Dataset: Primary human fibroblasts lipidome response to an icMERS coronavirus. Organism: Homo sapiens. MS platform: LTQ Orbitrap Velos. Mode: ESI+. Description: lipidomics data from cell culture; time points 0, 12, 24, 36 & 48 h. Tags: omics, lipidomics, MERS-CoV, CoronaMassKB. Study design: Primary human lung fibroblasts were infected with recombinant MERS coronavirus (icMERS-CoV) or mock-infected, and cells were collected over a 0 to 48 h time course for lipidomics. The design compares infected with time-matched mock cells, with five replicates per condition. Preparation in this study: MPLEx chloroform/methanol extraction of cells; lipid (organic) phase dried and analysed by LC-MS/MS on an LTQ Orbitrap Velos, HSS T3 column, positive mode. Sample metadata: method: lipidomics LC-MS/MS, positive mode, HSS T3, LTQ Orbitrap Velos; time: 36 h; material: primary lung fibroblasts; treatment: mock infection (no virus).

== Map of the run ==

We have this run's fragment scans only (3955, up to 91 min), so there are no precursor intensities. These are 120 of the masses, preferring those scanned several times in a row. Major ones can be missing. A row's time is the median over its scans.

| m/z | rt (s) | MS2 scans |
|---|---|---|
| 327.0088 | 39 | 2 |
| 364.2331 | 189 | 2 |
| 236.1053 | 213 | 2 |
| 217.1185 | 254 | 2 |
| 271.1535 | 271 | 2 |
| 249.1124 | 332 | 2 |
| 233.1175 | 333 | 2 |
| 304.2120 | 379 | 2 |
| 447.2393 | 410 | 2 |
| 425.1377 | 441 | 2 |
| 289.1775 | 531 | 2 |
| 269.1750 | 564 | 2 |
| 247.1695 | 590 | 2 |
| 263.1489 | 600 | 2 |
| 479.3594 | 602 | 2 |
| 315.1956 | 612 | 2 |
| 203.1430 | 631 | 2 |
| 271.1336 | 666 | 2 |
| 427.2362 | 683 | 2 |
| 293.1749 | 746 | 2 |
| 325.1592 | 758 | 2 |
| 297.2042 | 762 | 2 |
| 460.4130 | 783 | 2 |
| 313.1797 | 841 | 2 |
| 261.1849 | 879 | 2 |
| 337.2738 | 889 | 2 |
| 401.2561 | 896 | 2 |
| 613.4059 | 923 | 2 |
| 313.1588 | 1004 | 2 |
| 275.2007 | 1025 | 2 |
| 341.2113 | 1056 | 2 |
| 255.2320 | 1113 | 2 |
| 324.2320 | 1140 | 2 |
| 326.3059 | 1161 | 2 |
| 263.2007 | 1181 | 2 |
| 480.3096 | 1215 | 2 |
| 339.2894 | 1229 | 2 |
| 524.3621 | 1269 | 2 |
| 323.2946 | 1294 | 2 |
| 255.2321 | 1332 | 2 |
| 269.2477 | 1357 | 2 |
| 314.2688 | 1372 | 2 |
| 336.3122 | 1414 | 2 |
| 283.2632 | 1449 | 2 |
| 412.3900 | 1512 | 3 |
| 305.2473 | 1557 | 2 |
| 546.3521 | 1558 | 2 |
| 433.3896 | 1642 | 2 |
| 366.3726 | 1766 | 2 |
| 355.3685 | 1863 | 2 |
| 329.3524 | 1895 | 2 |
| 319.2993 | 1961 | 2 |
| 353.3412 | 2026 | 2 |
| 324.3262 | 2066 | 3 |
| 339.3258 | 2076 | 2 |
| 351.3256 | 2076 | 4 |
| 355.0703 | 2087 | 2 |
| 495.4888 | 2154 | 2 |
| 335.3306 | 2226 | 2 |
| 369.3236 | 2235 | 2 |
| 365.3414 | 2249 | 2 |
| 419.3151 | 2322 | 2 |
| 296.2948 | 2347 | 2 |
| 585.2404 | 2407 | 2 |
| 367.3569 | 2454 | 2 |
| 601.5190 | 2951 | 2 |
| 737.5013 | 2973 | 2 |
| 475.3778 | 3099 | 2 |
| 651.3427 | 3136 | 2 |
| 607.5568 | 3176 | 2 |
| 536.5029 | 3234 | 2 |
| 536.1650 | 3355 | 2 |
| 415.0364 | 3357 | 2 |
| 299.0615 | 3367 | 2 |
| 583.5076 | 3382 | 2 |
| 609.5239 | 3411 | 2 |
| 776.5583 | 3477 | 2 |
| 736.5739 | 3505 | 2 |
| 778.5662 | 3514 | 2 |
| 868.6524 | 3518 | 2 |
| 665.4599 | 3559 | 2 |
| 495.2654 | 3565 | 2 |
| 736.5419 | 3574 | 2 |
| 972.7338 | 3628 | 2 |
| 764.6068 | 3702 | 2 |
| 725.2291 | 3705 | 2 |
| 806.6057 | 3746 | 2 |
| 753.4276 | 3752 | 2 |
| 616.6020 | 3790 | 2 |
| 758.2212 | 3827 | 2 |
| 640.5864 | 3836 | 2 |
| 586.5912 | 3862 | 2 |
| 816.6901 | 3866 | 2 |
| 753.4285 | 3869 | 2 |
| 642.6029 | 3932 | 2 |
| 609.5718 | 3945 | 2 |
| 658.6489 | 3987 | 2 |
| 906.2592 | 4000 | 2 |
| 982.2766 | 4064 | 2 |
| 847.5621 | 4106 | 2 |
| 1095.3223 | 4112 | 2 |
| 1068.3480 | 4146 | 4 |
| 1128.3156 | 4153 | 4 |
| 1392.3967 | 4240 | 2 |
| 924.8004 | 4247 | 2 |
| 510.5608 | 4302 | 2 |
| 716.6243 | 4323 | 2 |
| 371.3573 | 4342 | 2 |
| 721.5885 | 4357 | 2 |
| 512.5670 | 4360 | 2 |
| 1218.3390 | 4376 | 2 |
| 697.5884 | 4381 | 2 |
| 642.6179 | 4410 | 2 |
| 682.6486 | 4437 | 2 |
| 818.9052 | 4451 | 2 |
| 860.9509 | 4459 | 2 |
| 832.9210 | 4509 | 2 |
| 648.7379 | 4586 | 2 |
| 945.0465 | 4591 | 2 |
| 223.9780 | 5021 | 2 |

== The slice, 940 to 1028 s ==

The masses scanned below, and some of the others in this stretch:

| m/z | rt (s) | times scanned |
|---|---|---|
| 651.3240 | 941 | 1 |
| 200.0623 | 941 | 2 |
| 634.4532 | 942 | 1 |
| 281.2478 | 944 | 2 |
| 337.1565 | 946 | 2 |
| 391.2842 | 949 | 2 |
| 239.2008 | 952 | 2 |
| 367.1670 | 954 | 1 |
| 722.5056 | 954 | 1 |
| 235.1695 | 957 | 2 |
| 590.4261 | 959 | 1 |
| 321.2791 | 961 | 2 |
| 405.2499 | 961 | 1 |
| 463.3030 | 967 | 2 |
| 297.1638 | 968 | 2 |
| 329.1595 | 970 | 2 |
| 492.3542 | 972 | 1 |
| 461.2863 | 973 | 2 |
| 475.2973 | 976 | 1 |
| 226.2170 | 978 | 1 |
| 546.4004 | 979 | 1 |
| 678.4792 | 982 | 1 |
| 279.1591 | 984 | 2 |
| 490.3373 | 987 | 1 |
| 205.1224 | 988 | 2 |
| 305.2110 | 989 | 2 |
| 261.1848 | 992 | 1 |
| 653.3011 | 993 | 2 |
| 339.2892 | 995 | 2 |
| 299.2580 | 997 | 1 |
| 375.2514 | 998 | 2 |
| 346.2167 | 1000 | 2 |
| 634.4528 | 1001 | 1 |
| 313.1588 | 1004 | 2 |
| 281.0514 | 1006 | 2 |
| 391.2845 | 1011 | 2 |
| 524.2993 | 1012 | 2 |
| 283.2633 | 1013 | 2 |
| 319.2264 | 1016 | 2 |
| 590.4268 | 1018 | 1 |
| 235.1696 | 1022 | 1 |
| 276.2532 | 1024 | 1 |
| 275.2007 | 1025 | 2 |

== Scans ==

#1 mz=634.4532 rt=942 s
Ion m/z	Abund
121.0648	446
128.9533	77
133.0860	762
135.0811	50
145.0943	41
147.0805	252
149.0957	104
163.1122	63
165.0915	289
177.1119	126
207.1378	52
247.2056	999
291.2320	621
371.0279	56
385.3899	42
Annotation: [M+NH4]+ of C33H60O10; best candidate, uncertain: Nonoxynol-9, CCCCCCCCCc1ccc(OCCOCCOCCOCCOCCOCCOCCOCCOCCO)cc1. Likely class: Phenol ethers.
Candidates for C33H60O10 [M+NH4]+, with the chance of each: Nonoxynol-9, CCCCCCCCCc1ccc(OCCOCCOCCOCCOCCOCCOCCOCCOCCO)cc1 0.64; CCC(C)CC(C)(CC)c1ccc(OCCOCCOCCOCCOCCOCCOCCOCCOCCO)cc1 0.06; CCC(C)CCC(CC)c1ccc(OCCOCCOCCOCCOCCOCCOCCOCCOCCO)cc1 0.05; CCCCCCC(C)(C)c1ccc(OCCOCCOCCOCCOCCOCCOCCOCCOCCO)cc1 0.04; something else 0.21
Peak assignments: 291.2320: C19H31O2+; 247.2056: C17H27O+; 207.1378: C13H19O2+; 177.1119: C8H17O4+; 165.0915: C10H13O2+; 163.1122: C11H15O+; 149.0957: C10H13O+; 147.0805: C10H11O+; 135.0811: C9H11O+; 133.0860: C6H13O3+; 121.0648: C8H9O+

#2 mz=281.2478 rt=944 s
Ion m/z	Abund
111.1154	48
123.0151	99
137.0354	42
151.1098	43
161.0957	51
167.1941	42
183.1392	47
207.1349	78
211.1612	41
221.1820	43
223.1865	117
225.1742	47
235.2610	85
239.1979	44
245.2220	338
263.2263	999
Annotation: Ion formula C18H33O2+; adduct and structure open. A better scan would help confirm this. Some main peaks are unassigned, so the spectrum may be mixed.

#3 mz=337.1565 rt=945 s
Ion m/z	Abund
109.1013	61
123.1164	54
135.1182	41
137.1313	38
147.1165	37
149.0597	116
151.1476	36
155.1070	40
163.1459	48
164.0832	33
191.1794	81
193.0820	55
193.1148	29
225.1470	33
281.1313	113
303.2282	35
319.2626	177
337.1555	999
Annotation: Fragments with one fitting formula: 155.1070 C9H15O2+, 151.1476 C11H19+, 147.1165 C11H15+, 123.1164 C9H15+, 109.1013 C8H13+.

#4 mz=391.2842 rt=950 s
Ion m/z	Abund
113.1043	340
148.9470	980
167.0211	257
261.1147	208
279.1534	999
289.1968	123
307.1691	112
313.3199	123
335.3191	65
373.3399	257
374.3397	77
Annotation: Tentative composition C24H39O4+. Some main peaks are unassigned, so the spectrum may be mixed.

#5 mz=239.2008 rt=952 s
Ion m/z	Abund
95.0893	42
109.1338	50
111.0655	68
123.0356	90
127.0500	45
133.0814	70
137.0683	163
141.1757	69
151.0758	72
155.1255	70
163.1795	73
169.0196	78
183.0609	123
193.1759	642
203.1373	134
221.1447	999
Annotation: Ion formula C15H27O2+; adduct and structure open. A better scan would help confirm this. Some main peaks are unassigned, so the spectrum may be mixed.

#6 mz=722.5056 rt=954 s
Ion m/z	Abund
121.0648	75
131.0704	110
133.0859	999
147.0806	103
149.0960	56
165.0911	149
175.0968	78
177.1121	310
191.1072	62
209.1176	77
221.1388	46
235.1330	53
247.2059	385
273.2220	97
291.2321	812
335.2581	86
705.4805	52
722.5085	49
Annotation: [M+NH4]+ of C37H68O12; a weak lead is CCCCCCCCCc1ccc(OCCOCCOCCOCCOCCOCCOCCOCCOCCOCCOCCO)cc1 or something close to it. Likely class: Phenol ethers.
Candidates for C37H68O12 [M+NH4]+, with the chance of each: CCCCCCCCCc1ccc(OCCOCCOCCOCCOCCOCCOCCOCCOCCOCCOCCO)cc1 0.39; CCCCCCC(C)(C)c1ccc(OCCOCCOCCOCCOCCOCCOCCOCCOCCOCCOCCO)cc1 0.05; CCC(C)CCC(CC)c1ccc(OCCOCCOCCOCCOCCOCCOCCOCCOCCOCCOCCO)cc1 0.05; CCCCCC(C)(CC)c1ccc(OCCOCCOCCOCCOCCOCCOCCOCCOCCOCCOCCO)cc1 0.04; something else 0.47
Peak assignments: 722.5085: C37H72NO12+ (precursor); 705.4805: C37H69O12+ loss of NH3; 335.2581: C21H35O3+; 291.2321: C19H31O2+; 273.2220: C19H29O+; 247.2059: C17H27O+; 235.1330: C14H19O3+; 221.1388: C10H21O5+; 209.1176: C12H17O3+; 191.1072: C12H15O2+; 177.1121: C8H17O4+; 175.0968: C8H15O4+; 165.0911: C10H13O2+; 149.0960: C10H13O+; 147.0806: C10H11O+; 133.0859: C6H13O3+; 131.0704: C6H11O3+; 121.0648: C8H9O+

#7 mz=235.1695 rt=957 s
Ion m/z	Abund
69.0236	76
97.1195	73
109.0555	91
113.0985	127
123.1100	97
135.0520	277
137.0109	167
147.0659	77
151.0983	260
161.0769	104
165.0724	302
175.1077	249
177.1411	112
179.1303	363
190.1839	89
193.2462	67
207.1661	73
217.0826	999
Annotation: Ion formula C15H23O2+; adduct and structure open. A better scan would help confirm this. Some main peaks are unassigned, so the spectrum may be mixed.

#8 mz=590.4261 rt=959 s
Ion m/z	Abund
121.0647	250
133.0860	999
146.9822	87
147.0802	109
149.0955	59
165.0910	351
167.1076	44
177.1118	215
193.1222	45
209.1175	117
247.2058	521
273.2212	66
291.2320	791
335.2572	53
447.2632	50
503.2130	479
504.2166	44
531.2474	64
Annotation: [M+NH4]+ of C31H56O9; a weak lead is CCCCCCCCCc1ccc(OCCOCCOCCOCCOCCOCCOCCOCCO)cc1 or something close to it.
Candidates for C31H56O9 [M+NH4]+, with the chance of each: CCCCCCCCCc1ccc(OCCOCCOCCOCCOCCOCCOCCOCCO)cc1 0.35; CCCCCCC(C)(C)c1ccc(OCCOCCOCCOCCOCCOCCOCCOCCO)cc1 0.08; CCCCC(CCCC)c1ccc(OCCOCCOCCOCCOCCOCCOCCOCCO)cc1 0.04; CCC(C)CCC(CC)c1ccc(OCCOCCOCCOCCOCCOCCOCCOCCO)cc1 0.04; something else 0.49
Peak assignments: 291.2320: C19H31O2+; 273.2212: C19H29O+; 247.2058: C17H27O+; 209.1175: C12H17O3+; 193.1222: C12H17O2+; 167.1076: C10H15O2+; 165.0910: C10H13O2+; 149.0955: C10H13O+; 147.0802: C10H11O+; 121.0647: C8H9O+

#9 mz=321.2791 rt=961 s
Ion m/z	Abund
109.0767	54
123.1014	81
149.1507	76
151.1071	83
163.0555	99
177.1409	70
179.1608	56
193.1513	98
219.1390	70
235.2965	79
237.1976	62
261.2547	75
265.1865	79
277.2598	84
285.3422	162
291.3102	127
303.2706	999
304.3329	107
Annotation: Ion formula C21H37O2+; adduct and structure open. A better scan would help confirm this.

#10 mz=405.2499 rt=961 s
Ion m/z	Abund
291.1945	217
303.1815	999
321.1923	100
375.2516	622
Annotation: Tentative formulas, best first: C21H33N4O4+, score 0.16.

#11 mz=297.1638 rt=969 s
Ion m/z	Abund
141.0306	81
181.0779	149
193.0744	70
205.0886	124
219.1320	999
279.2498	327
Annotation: Ion formula C23H21+; adduct and structure open. A better scan would help confirm this. Some main peaks are unassigned, so the spectrum may be mixed.

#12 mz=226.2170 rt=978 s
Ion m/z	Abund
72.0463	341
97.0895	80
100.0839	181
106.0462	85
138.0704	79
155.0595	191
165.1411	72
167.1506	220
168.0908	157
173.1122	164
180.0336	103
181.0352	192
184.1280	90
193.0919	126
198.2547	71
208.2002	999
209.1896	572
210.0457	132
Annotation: Mass differences fit NH3 to 209.1896.

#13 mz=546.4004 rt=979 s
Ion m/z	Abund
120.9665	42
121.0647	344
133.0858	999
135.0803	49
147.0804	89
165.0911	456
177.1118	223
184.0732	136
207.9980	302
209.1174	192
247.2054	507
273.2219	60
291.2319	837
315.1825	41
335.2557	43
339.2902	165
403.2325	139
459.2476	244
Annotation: [M+NH4]+ of C29H52O8; a weak lead is CCCCCCCCCc1ccc(OCCOCCOCCOCCOCCOCCOCCO)cc1 or something close to it.
Candidates for C29H52O8 [M+NH4]+, with the chance of each: CCCCCCCCCc1ccc(OCCOCCOCCOCCOCCOCCOCCO)cc1 0.21; CCCCCCC(C)(C)c1ccc(OCCOCCOCCOCCOCCOCCOCCO)cc1 0.17; something else 0.62
Peak assignments: 403.2325: C20H35O8+; 339.2902: C21H39O3+; 291.2319: C19H31O2+; 273.2219: C19H29O+; 247.2054: C17H27O+; 209.1174: C12H17O3+; 165.0911: C10H13O2+; 147.0804: C10H11O+; 135.0803: C9H11O+; 121.0647: C8H9O+

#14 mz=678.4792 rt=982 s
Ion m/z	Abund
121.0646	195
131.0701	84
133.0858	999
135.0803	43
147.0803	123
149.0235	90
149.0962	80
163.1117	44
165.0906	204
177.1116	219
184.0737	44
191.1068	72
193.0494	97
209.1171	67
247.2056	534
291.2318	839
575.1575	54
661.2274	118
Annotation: [M+NH4]+ of C35H64O11; a weak lead is CCCCCCCCCc1ccc(OCCOCCOCCOCCOCCOCCOCCOCCOCCOCCO)cc1 or something close to it. Likely class: Phenol ethers.
Candidates for C35H64O11 [M+NH4]+, with the chance of each: CCCCCCCCCc1ccc(OCCOCCOCCOCCOCCOCCOCCOCCOCCOCCO)cc1 0.34; CC(C)CC(C)CC(C)c1ccc(OCCOCCOCCOCCOCCOCCOCCOCCOCCOCCO)cc1 0.06; CCC(C)CCC(CC)c1ccc(OCCOCCOCCOCCOCCOCCOCCOCCOCCOCCO)cc1 0.06; CCCCCCC(C)(C)c1ccc(OCCOCCOCCOCCOCCOCCOCCOCCOCCOCCO)cc1 0.04; CC(C)CCCCCCc1ccc(OCCOCCOCCOCCOCCOCCOCCOCCOCCOCCO)cc1 0.03; something else 0.47
Peak assignments: 291.2318: C19H31O2+; 247.2056: C17H27O+; 209.1171: C12H17O3+; 193.0494: C10H9O4+; 191.1068: C12H15O2+; 177.1116: C8H17O4+; 165.0906: C10H13O2+; 163.1117: C11H15O+; 149.0962: C10H13O+; 149.0235: C8H5O3+; 147.0803: C10H11O+; 135.0803: C9H11O+; 133.0858: C6H13O3+; 131.0701: C6H11O3+; 121.0646: C8H9O+

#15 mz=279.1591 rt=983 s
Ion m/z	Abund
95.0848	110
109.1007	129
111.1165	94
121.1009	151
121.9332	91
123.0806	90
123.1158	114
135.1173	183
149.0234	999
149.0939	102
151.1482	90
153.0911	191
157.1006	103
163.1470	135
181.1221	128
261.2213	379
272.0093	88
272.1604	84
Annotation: Likely formula C16H22O4 ([M+H]+, ion C16H23O4+). Likely class: Benzene and substituted derivatives.
Candidates for C16H22O4 [M+H]+, with the chance of each: Dibutyl phthalate, CCCCOC(=O)c1ccccc1C(=O)OCCCC 0.13; Diisobutyl phthalate, CC(C)COC(=O)c1ccccc1C(=O)OCC(C)C 0.03; something else 0.84
Peak assignments: 181.1221: C11H17O2+ loss of C5H6O2; 157.1006: C12H13+; 153.0911: C9H13O2+; 151.1482: C11H19+; 149.0234: C8H5O3+; 135.1173: C10H15+; 123.0806: C8H11O+; 121.1009: C9H13+; 111.1165: C8H15+; 109.1007: C8H13+; 95.0848: C7H11+

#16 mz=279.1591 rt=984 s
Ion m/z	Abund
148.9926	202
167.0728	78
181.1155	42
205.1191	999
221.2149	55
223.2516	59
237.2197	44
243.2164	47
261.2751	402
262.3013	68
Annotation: Ion formula C16H23O4+; adduct and structure open. A better scan would help confirm this. Some main peaks are unassigned, so the spectrum may be mixed.

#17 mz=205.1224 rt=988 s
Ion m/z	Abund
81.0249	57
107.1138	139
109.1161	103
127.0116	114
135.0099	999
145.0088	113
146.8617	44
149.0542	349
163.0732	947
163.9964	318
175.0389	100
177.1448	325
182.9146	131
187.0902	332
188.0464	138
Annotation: Ion formula C13H17O2+; adduct and structure open. A better scan would help confirm this. Some main peaks are unassigned, so the spectrum may be mixed.

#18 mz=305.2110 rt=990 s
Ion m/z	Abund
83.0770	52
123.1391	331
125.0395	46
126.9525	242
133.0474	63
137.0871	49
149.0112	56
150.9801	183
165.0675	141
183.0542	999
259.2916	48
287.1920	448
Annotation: Ion formula C19H29O3+; adduct and structure open. A better scan would help confirm this. Some main peaks are unassigned, so the spectrum may be mixed.

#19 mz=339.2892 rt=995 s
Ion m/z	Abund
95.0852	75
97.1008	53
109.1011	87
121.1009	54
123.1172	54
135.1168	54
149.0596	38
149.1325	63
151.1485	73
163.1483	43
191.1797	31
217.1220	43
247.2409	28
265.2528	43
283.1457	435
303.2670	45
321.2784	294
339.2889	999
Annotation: Ion formula C21H39O3+; adduct and structure open.
Peak assignments: 339.2889: C21H39O3+ (precursor); 321.2784: C21H37O2+ loss of H2O; 303.2670: C21H35O+ loss of 2 H2O; 265.2528: C18H33O+ loss of C3H6O2; 247.2409: C18H31+ loss of C3H8O3; 191.1797: C14H23+; 163.1483: C12H19+; 151.1485: C11H19+; 149.1325: C11H17+; 135.1168: C10H15+; 123.1172: C9H15+; 121.1009: C9H13+; 109.1011: C8H13+; 97.1008: C7H13+; 95.0852: C7H11+

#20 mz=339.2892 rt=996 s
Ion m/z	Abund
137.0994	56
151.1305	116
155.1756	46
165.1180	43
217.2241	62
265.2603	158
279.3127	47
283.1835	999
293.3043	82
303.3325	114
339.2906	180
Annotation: Ion formula C21H39O3+; adduct and structure open. A better scan would help confirm this. Some main peaks are unassigned, so the spectrum may be mixed.

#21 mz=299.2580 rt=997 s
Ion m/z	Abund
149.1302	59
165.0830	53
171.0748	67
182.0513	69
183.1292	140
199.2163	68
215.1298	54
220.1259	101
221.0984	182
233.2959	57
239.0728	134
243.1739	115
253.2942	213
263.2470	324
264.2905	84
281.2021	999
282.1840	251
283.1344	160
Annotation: Tentative composition C18H35O3+. Some main peaks are unassigned, so the spectrum may be mixed.

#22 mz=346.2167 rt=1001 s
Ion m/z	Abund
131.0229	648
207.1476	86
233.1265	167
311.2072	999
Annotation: Tentative composition C24H28NO+. A better scan would help confirm this. Some main peaks are unassigned, so the spectrum may be mixed.

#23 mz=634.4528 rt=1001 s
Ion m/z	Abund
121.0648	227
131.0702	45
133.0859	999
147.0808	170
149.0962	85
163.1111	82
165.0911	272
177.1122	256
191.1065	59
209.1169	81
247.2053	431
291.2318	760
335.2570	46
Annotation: [M+NH4]+ of C33H60O10; best candidate, uncertain: Nonoxynol-9, CCCCCCCCCc1ccc(OCCOCCOCCOCCOCCOCCOCCOCCOCCO)cc1. Likely class: Phenol ethers.
Candidates for C33H60O10 [M+NH4]+, with the chance of each: Nonoxynol-9, CCCCCCCCCc1ccc(OCCOCCOCCOCCOCCOCCOCCOCCOCCO)cc1 0.66; CCC(C)CC(C)(CC)c1ccc(OCCOCCOCCOCCOCCOCCOCCOCCOCCO)cc1 0.06; CCC(C)CCC(CC)c1ccc(OCCOCCOCCOCCOCCOCCOCCOCCOCCO)cc1 0.05; CCCCCCC(C)(C)c1ccc(OCCOCCOCCOCCOCCOCCOCCOCCOCCO)cc1 0.04; something else 0.19
Peak assignments: 335.2570: C21H35O3+; 291.2318: C19H31O2+; 247.2053: C17H27O+; 209.1169: C12H17O3+; 191.1065: C12H15O2+; 177.1122: C8H17O4+; 165.0911: C10H13O2+; 163.1111: C11H15O+; 149.0962: C10H13O+; 147.0808: C10H11O+; 133.0859: C6H13O3+; 131.0702: C6H11O3+; 121.0648: C8H9O+

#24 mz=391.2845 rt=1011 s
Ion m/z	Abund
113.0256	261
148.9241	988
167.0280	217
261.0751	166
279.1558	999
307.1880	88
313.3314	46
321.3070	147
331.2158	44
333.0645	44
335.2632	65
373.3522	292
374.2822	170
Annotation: Tentative composition C24H39O4+. Some main peaks are unassigned, so the spectrum may be mixed.

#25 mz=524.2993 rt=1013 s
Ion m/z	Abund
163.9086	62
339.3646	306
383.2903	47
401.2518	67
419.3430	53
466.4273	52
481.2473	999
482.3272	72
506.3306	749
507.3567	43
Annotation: Ion formula C24H47NO9P+; adduct and structure open. A better scan would help confirm this.

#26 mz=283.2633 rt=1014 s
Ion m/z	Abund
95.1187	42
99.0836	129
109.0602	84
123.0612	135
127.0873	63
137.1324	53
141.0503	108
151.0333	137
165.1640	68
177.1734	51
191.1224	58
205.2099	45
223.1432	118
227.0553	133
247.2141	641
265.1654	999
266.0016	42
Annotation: Ion formula C18H35O2+; adduct and structure open. A better scan would help confirm this. Some main peaks are unassigned, so the spectrum may be mixed.

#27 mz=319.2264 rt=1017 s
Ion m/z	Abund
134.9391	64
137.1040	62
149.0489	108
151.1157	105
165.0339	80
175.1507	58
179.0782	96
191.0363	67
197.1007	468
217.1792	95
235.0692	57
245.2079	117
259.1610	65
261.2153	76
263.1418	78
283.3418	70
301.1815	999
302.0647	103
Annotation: Tentative composition C20H31O3+. Some main peaks are unassigned, so the spectrum may be mixed.

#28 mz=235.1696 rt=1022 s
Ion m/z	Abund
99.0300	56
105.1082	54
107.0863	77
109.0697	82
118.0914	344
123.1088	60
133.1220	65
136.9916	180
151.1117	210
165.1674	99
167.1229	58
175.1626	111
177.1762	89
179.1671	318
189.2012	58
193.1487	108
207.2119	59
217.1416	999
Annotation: Fragments with one fitting formula: 151.1117 C10H15O+.

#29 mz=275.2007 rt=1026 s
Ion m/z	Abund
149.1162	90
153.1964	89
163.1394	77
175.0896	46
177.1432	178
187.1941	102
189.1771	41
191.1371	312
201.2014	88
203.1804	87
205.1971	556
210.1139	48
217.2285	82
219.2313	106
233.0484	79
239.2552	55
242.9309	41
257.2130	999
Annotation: Ion formula C18H27O2+; adduct and structure open. A better scan would help confirm this. Some main peaks are unassigned, so the spectrum may be mixed.

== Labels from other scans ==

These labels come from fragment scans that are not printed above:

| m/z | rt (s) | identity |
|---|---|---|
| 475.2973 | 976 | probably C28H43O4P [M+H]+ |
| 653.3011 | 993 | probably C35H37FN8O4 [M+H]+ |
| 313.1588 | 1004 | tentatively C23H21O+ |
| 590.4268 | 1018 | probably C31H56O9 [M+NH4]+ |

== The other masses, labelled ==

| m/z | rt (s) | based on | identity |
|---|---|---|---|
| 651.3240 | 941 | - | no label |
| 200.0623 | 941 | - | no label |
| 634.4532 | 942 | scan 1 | tentatively Nonoxynol-9, C33H60O10 [M+NH4]+, usually a lab contaminant |
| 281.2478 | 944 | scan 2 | probably C18H33O2+ (the spectrum may be mixed) |
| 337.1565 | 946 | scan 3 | no label |
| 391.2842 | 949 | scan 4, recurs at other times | tentatively C24H39O4+ (the spectrum may be mixed) (perhaps background, or a peak's tail) |
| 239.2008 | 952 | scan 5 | probably C15H27O2+ (the spectrum may be mixed) |
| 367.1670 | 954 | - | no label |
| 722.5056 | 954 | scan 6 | tentatively CCCCCCCCCc1ccc(OCCOCCOCCOCCOCCOCCOCCOCCOCCOCCOCCO)cc1 or an isomer, C37H68O12 [M+NH4]+, usually a lab contaminant |
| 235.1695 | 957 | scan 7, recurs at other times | probably C15H23O2+ (the spectrum may be mixed) (perhaps background, or a peak's tail) |
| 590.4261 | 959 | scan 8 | tentatively CCCCCCCCCc1ccc(OCCOCCOCCOCCOCCOCCOCCOCCO)cc1 or an isomer, C31H56O9 [M+NH4]+, usually a lab contaminant |
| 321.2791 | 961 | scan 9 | probably C21H37O2+ |
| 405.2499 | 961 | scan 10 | no label |
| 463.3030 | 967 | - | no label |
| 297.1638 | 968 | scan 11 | probably C23H21+ (the spectrum may be mixed) |
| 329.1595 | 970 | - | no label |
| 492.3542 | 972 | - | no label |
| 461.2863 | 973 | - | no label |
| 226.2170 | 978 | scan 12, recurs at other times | no label (perhaps background, or a peak's tail) |
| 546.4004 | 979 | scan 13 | tentatively CCCCCCCCCc1ccc(OCCOCCOCCOCCOCCOCCOCCO)cc1 or an isomer, C29H52O8 [M+NH4]+, usually a lab contaminant |
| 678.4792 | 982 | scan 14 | tentatively CCCCCCCCCc1ccc(OCCOCCOCCOCCOCCOCCOCCOCCOCCOCCO)cc1 or an isomer, C35H64O11 [M+NH4]+, usually a lab contaminant |
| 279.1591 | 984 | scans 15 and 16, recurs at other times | probably C16H22O4 [M+H]+ (perhaps background, or a peak's tail) |
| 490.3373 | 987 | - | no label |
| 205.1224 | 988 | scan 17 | probably C13H17O2+ (the spectrum may be mixed) |
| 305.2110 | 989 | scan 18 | probably C19H29O3+ (the spectrum may be mixed) |
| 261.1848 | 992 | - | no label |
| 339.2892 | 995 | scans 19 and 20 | C21H39O3+ |
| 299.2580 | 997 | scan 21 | tentatively C18H35O3+ (the spectrum may be mixed) |
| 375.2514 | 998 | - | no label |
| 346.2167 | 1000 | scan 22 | tentatively C24H28NO+ (the spectrum may be mixed) |
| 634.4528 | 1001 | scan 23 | tentatively Nonoxynol-9, C33H60O10 [M+NH4]+, usually a lab contaminant |
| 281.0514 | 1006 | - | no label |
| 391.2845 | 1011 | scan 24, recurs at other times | tentatively C24H39O4+ (the spectrum may be mixed) (perhaps background, or a peak's tail) |
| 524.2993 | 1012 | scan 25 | probably C24H47NO9P+ |
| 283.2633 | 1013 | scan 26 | probably C18H35O2+ (the spectrum may be mixed) |
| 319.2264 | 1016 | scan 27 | tentatively C20H31O3+ (the spectrum may be mixed) |
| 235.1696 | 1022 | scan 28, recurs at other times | no label (perhaps background, or a peak's tail) |
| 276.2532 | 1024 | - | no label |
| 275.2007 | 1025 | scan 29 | probably C18H27O2+ (the spectrum may be mixed) |